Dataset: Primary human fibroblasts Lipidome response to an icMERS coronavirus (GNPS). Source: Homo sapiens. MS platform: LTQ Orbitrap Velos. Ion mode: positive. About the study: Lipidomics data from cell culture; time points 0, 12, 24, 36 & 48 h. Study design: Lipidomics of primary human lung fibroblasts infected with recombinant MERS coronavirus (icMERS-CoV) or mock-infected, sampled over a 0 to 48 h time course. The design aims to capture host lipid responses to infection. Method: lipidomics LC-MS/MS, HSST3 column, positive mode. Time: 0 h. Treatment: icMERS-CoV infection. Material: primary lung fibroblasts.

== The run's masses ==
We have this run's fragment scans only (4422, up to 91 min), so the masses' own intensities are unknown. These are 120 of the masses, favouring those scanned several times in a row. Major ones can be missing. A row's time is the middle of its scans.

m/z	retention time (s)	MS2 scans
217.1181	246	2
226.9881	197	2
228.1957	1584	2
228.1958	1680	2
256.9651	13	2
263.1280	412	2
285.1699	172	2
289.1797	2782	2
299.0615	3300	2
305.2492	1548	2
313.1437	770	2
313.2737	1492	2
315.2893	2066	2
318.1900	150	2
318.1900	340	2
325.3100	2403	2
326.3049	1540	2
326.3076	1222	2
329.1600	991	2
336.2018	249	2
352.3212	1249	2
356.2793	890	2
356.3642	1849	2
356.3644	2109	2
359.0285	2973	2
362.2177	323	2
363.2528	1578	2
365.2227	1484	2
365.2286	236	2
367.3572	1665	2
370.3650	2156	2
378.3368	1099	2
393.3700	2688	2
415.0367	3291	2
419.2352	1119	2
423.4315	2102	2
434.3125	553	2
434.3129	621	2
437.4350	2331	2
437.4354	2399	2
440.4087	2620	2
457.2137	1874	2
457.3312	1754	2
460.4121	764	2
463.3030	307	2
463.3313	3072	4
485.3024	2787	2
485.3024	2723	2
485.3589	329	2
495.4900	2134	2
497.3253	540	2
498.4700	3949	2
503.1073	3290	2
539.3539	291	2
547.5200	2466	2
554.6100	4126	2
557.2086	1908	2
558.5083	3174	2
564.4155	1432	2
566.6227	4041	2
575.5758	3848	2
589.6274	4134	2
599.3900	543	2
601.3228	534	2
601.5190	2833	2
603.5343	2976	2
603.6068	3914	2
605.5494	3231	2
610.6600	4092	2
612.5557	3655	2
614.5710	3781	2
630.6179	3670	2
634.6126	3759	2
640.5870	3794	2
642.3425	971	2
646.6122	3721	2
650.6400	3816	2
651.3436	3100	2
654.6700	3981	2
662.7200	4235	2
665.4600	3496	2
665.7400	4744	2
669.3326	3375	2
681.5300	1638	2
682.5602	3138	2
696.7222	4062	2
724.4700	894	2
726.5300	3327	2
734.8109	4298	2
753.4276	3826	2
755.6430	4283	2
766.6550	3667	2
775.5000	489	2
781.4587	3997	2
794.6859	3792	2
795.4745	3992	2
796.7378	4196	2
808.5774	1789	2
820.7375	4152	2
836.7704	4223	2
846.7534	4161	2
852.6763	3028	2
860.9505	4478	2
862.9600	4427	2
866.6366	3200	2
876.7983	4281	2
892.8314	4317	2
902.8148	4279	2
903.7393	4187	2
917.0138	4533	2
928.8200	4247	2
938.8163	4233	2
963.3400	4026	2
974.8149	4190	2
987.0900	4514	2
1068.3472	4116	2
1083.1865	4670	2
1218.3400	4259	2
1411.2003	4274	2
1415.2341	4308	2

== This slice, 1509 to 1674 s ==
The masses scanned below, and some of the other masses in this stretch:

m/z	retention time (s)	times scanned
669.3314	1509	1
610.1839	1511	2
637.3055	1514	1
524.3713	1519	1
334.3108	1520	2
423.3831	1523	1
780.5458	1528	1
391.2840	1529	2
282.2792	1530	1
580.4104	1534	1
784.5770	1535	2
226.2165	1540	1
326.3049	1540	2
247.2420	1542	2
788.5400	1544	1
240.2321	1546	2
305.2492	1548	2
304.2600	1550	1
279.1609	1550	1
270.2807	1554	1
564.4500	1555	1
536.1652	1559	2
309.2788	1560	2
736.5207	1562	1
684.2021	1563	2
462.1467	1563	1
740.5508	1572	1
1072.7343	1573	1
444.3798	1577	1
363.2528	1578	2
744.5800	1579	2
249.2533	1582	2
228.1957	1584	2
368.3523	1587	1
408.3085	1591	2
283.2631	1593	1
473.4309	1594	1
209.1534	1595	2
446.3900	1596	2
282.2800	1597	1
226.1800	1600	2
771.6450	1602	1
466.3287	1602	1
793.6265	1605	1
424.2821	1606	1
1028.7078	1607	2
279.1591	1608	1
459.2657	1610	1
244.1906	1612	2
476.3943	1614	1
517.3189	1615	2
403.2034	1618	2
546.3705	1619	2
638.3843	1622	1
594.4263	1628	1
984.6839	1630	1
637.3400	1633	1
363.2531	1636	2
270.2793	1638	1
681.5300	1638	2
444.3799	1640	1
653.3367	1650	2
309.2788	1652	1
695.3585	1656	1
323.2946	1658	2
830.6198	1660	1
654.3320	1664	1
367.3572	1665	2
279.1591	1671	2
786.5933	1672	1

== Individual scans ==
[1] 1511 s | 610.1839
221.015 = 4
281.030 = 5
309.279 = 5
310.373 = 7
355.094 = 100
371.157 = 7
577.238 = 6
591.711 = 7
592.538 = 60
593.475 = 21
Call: Reads as siloxane background ion. A better scan would help confirm this.

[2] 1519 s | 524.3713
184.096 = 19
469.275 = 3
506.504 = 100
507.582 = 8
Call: Ion formula probably C26H55NO7P+. A better scan would help confirm this. Some main peaks are unassigned, so the spectrum may be mixed.

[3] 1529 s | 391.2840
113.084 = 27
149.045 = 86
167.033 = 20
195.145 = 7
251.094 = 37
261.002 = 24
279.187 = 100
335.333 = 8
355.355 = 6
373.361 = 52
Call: Ion formula probably C24H39O4+. A better scan would help confirm this. Some main peaks are unassigned, so the spectrum may be mixed.

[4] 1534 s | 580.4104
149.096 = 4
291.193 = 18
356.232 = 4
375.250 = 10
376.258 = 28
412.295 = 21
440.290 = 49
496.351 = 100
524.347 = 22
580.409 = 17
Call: Ion formula probably C35H54N3O4+.
Peaks:
356.232 C21H30N3O2+
376.258 C21H34N3O3+
412.295 C25H38N3O2+ (C10H16O2 lost)
440.290 C26H38N3O3+ (C9H16O lost)
496.351 C30H46N3O3+ (C5H8O lost)
524.347 C31H46N3O4+ (C4H8 lost)
580.409 C35H54N3O4+ (precursor)

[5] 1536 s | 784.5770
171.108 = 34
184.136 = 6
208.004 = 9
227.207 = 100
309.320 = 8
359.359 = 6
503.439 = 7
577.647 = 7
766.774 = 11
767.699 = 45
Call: Ion formula C40H82NO13+; adduct and structure open. A better scan would help confirm this. Some main peaks are unassigned, so the spectrum may be mixed.

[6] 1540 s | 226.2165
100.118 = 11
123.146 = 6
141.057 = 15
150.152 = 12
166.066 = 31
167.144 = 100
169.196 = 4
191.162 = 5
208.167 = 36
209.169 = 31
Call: Ion formula probably C14H28NO+. Some main peaks are unassigned, so the spectrum may be mixed.

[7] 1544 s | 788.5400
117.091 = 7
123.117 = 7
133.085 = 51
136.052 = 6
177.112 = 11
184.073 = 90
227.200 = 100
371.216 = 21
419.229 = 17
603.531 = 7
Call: Probably PS 36:2, C42H78NO10P, as [M+H]+.
Peaks:
117.091 C6H13O2+
123.117 C9H15+
184.073 C5H15NO4P+
227.200 C14H27O2+
371.216 C16H36O7P+
603.531 C39H71O4+ (C3H8NO6P lost)

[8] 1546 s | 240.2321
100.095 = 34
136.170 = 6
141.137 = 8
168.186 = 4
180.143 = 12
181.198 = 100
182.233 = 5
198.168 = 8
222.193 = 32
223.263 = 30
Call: Ion formula probably C15H30NO+. A better scan would help confirm this. Some main peaks are unassigned, so the spectrum may be mixed.

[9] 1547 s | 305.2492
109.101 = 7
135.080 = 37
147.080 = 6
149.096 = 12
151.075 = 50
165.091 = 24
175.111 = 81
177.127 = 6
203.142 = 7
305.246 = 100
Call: Ion formula probably C20H33O2+.
Peaks:
109.101 C8H13+ (C12H20O2 lost)
135.080 C9H11O+ (C11H22O lost)
147.080 C10H11O+ (C10H22O lost)
149.096 C10H13O+ (C10H20O lost)
151.075 C9H11O2+ (C11H22 lost)
165.091 C10H13O2+ (C10H20 lost)
175.111 C12H15O+ (C8H18O lost)
177.127 C12H17O+ (C8H16O lost)
203.142 C14H19O+ (C6H14O lost)
305.246 C20H33O2+ (precursor)

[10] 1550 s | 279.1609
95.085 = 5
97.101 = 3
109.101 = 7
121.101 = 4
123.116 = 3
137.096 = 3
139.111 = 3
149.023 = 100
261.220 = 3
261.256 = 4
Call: Likely formula C16H22O4 ([M+H]+, ion C16H23O4+).
Peaks:
95.085 C7H11+ (C9H12O4 lost)
109.101 C8H13+ (C8H10O4 lost)
149.023 C8H5O3+ (C8H18O lost)

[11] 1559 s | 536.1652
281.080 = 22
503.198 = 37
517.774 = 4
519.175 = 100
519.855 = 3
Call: Reads as siloxane background ion. A better scan would help confirm this.

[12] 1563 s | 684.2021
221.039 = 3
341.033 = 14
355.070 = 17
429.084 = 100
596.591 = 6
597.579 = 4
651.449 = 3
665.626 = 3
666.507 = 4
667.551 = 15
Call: Reads as siloxane background ion. A better scan would help confirm this.

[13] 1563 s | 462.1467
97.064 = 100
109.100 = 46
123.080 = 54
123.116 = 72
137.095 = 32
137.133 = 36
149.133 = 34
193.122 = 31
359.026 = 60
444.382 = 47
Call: [M+Na]+ of C22H30ClNO4S; best candidate, uncertain: Cc1cc(Cl)ccc1S(=O)(=O)NCC1C2CCC(CC2)C1C=CCCCC(=O)O.
Peaks:
97.064 C6H9O+
109.100 C8H13+
123.080 C8H11O+
123.116 C9H15+
137.095 C9H13O+
137.133 C10H17+
149.133 C11H17+
193.122 C12H17O2+
Chance of each structure for C22H30ClNO4S [M+Na]+:
Cc1cc(Cl)ccc1S(=O)(=O)NCC1C2CCC(CC2)C1C=CCCCC(=O)O, p=56%
none of these, p=44%

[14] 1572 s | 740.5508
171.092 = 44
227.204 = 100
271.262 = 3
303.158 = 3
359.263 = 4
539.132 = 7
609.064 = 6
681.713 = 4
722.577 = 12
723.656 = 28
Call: Ion formula probably C38H78NO12+. A better scan would help confirm this. Some main peaks are unassigned, so the spectrum may be mixed.

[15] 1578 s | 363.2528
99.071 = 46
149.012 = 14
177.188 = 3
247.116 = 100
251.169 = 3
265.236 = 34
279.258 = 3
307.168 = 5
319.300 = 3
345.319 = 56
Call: Ion formula C22H35O4+; adduct and structure open. A better scan would help confirm this. Some main peaks are unassigned, so the spectrum may be mixed.

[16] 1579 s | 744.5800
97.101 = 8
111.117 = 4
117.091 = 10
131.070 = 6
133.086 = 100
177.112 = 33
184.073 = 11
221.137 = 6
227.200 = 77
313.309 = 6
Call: Tentatively CCCCCCCCCCCCCCCCOCCOCCOCCOCCOCCOCCOCCOCCOCCOCCOCCO or a related isomer (C38H78O12, [M+NH4]+).
Peaks:
97.101 C7H13+
111.117 C8H15+
117.091 C6H13O2+
131.070 C6H11O3+
133.086 C6H13O3+
177.112 C8H17O4+
221.137 C10H21O5+
227.200 C14H27O2+
313.309 C20H41O2+
Chance of each structure for C38H78O12 [M+NH4]+:
CCCCCCCCCCCCCCCCOCCOCCOCCOCCOCCOCCOCCOCCOCCOCCOCCO, p=47%
none of these, p=53%

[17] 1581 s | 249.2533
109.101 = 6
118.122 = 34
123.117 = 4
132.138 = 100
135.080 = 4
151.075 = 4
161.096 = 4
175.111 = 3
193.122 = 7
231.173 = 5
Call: By mass alone: 132.138 C7H18NO+, 118.122 C6H16NO+.

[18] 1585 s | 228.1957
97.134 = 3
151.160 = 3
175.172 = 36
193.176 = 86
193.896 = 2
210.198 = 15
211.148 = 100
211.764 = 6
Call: Ion formula C13H26NO2+; adduct and structure open. Some main peaks are unassigned, so the spectrum may be mixed.

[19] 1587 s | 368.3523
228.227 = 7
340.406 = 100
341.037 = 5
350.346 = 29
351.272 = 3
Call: Ion formula probably C23H46NO2+. Some main peaks are unassigned, so the spectrum may be mixed.

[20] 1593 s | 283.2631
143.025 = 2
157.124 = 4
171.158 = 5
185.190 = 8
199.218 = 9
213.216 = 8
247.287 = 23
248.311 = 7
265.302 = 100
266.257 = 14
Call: Ion formula probably C18H35O2+. Some main peaks are unassigned, so the spectrum may be mixed.

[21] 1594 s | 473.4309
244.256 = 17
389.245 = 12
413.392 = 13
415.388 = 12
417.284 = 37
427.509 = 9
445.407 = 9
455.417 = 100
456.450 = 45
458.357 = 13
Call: Ion formula probably C27H57N2O4+.

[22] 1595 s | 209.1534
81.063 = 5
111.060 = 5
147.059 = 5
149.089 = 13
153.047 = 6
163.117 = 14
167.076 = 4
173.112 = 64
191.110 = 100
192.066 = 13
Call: Ion formula C13H21O2+; adduct and structure open. A better scan would help confirm this. Some main peaks are unassigned, so the spectrum may be mixed.

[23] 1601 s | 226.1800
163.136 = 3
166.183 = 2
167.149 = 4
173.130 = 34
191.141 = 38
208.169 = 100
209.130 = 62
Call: Ion formula C13H24NO2+; adduct and structure open.

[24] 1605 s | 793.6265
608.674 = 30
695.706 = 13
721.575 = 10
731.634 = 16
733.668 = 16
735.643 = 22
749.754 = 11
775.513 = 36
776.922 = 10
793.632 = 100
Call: No annotation.

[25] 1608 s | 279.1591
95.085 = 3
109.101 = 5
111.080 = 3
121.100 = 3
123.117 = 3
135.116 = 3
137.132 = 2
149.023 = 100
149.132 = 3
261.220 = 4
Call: Likely formula C16H22O4 ([M+H]+, ion C16H23O4+).
Peaks:
109.101 C8H13+ (C8H10O4 lost)
149.023 C8H5O3+ (C8H18O lost)

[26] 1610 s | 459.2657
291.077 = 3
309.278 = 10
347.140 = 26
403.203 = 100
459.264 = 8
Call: Ion formula probably C27H40O4P+.
Peaks:
347.140 C19H24O4P+ (C8H16 lost)
403.203 C23H32O4P+ (C4H8 lost)
459.264 C27H40O4P+ (precursor)

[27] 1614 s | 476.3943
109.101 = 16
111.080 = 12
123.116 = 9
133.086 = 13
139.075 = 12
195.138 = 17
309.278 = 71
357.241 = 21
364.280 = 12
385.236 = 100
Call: Likely formula C26H50O6 ([M+NH4]+, ion C26H54NO6+). Some main peaks are unassigned, so the spectrum may be mixed.

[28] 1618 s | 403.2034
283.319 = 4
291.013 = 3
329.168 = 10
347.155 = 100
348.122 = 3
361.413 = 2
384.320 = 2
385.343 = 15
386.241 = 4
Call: Formula candidates: C22H31N2O3S+, score 0.11.

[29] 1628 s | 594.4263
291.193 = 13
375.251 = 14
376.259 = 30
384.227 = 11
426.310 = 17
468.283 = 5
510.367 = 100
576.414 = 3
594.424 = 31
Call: Formula candidates: C34H61NO5P+, score 0.35.

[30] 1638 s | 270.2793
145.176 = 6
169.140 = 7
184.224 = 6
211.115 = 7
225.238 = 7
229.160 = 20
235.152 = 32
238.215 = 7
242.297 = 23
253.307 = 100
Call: Ion formula probably C17H36NO+. A better scan would help confirm this. Some main peaks are unassigned, so the spectrum may be mixed.

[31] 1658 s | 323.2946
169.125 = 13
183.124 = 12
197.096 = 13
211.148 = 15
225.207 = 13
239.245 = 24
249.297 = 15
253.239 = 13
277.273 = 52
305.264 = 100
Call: Ion formula C21H39O2+; adduct and structure open. A better scan would help confirm this. Some main peaks are unassigned, so the spectrum may be mixed.

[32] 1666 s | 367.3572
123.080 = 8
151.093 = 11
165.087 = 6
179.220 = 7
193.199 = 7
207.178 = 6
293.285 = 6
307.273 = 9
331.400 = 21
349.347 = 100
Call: A weak lead: FA 24:1, C24H46O2, [M+H]+.
Peaks:
123.080 C8H11O+
293.285 C20H37O+ (C4H10O lost)
349.347 C24H45O+ (H2O lost)

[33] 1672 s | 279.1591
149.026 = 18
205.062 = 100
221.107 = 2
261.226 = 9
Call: Ion formula C16H23O4+; adduct and structure open. A better scan would help confirm this. Some main peaks are unassigned, so the spectrum may be mixed.

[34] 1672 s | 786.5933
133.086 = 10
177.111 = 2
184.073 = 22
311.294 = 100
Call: Ion formula probably C40H84NO13+.
Peaks:
133.086 C6H13O3+
311.294 C20H39O2+
Chance of each structure for C40H80O13 [M+NH4]+:
CCCCCCCCCCCCCCCCCC(=O)OCCOCCOCCOCCOCCOCCOCCOCCOCCOCCOCCO, p=48%
none of these, p=52%

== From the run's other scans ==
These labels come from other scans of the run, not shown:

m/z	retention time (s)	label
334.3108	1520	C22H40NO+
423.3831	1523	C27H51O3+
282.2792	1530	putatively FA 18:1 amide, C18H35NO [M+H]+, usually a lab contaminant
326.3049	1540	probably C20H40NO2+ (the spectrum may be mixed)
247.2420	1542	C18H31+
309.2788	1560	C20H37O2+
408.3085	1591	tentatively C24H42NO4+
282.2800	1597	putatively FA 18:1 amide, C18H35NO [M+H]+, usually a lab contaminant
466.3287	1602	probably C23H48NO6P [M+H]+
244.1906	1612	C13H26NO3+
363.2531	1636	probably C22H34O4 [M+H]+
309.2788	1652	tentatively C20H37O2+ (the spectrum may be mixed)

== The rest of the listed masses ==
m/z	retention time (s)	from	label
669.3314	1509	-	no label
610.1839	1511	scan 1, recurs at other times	probably a siloxane background ion (perhaps background, or a peak's tail)
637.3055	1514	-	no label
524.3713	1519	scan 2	tentatively C26H55NO7P+ (the spectrum may be mixed)
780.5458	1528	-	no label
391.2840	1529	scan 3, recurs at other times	tentatively C24H39O4+ (the spectrum may be mixed) (perhaps background, or a peak's tail)
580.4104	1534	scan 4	tentatively C35H54N3O4+
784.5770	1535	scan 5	probably C40H82NO13+ (the spectrum may be mixed)
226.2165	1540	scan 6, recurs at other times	tentatively C14H28NO+ (the spectrum may be mixed) (perhaps background, or a peak's tail)
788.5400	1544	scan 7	likely PS 36:2, C42H78NO10P [M+H]+
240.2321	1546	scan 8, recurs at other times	tentatively C15H30NO+ (the spectrum may be mixed) (perhaps background, or a peak's tail)
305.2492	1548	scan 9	tentatively C20H33O2+
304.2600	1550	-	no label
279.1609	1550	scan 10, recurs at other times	probably C16H22O4 [M+H]+ (perhaps background, or a peak's tail)
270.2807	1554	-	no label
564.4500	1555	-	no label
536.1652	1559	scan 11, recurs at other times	probably a siloxane background ion (perhaps background, or a peak's tail)
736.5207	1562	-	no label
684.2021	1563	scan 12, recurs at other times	probably a siloxane background ion (perhaps background, or a peak's tail)
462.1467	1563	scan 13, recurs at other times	tentatively Cc1cc(Cl)ccc1S(=O)(=O)NCC1C2CCC(CC2)C1C=CCCCC(=O)O, C22H30ClNO4S [M+Na]+ (perhaps background, or a peak's tail)
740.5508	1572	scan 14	tentatively C38H78NO12+ (the spectrum may be mixed)
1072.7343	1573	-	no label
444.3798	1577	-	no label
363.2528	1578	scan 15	probably C22H35O4+ (the spectrum may be mixed)
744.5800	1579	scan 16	tentatively CCCCCCCCCCCCCCCCOCCOCCOCCOCCOCCOCCOCCOCCOCCOCCOCCO or an isomer, C38H78O12 [M+NH4]+, usually a lab contaminant
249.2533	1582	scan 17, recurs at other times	no label (perhaps background, or a peak's tail)
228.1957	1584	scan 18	probably C13H26NO2+ (the spectrum may be mixed)
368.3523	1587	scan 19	tentatively C23H46NO2+ (the spectrum may be mixed)
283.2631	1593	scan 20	tentatively C18H35O2+ (the spectrum may be mixed)
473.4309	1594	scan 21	tentatively C27H57N2O4+
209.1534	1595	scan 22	probably C13H21O2+ (the spectrum may be mixed)
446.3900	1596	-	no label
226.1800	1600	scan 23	probably C13H24NO2+
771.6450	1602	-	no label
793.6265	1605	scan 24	no label
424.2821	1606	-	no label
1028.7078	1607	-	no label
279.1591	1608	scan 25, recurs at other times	probably C16H22O4 [M+H]+ (perhaps background, or a peak's tail)
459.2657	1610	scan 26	tentatively C27H40O4P+
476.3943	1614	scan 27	probably C26H50O6 [M+NH4]+ (the spectrum may be mixed)
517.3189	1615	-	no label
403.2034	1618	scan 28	no label
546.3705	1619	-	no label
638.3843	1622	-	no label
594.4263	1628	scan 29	no label
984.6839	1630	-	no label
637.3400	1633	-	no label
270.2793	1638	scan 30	tentatively C17H36NO+ (the spectrum may be mixed)
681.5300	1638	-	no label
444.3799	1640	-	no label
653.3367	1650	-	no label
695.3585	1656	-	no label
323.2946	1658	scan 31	probably C21H39O2+ (the spectrum may be mixed)
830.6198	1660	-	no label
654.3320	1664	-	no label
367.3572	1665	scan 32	tentatively FA 24:1, C24H46O2 [M+H]+
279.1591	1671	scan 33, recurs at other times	probably C16H23O4+ (the spectrum may be mixed) (perhaps background, or a peak's tail)
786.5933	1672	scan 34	tentatively C40H84NO13+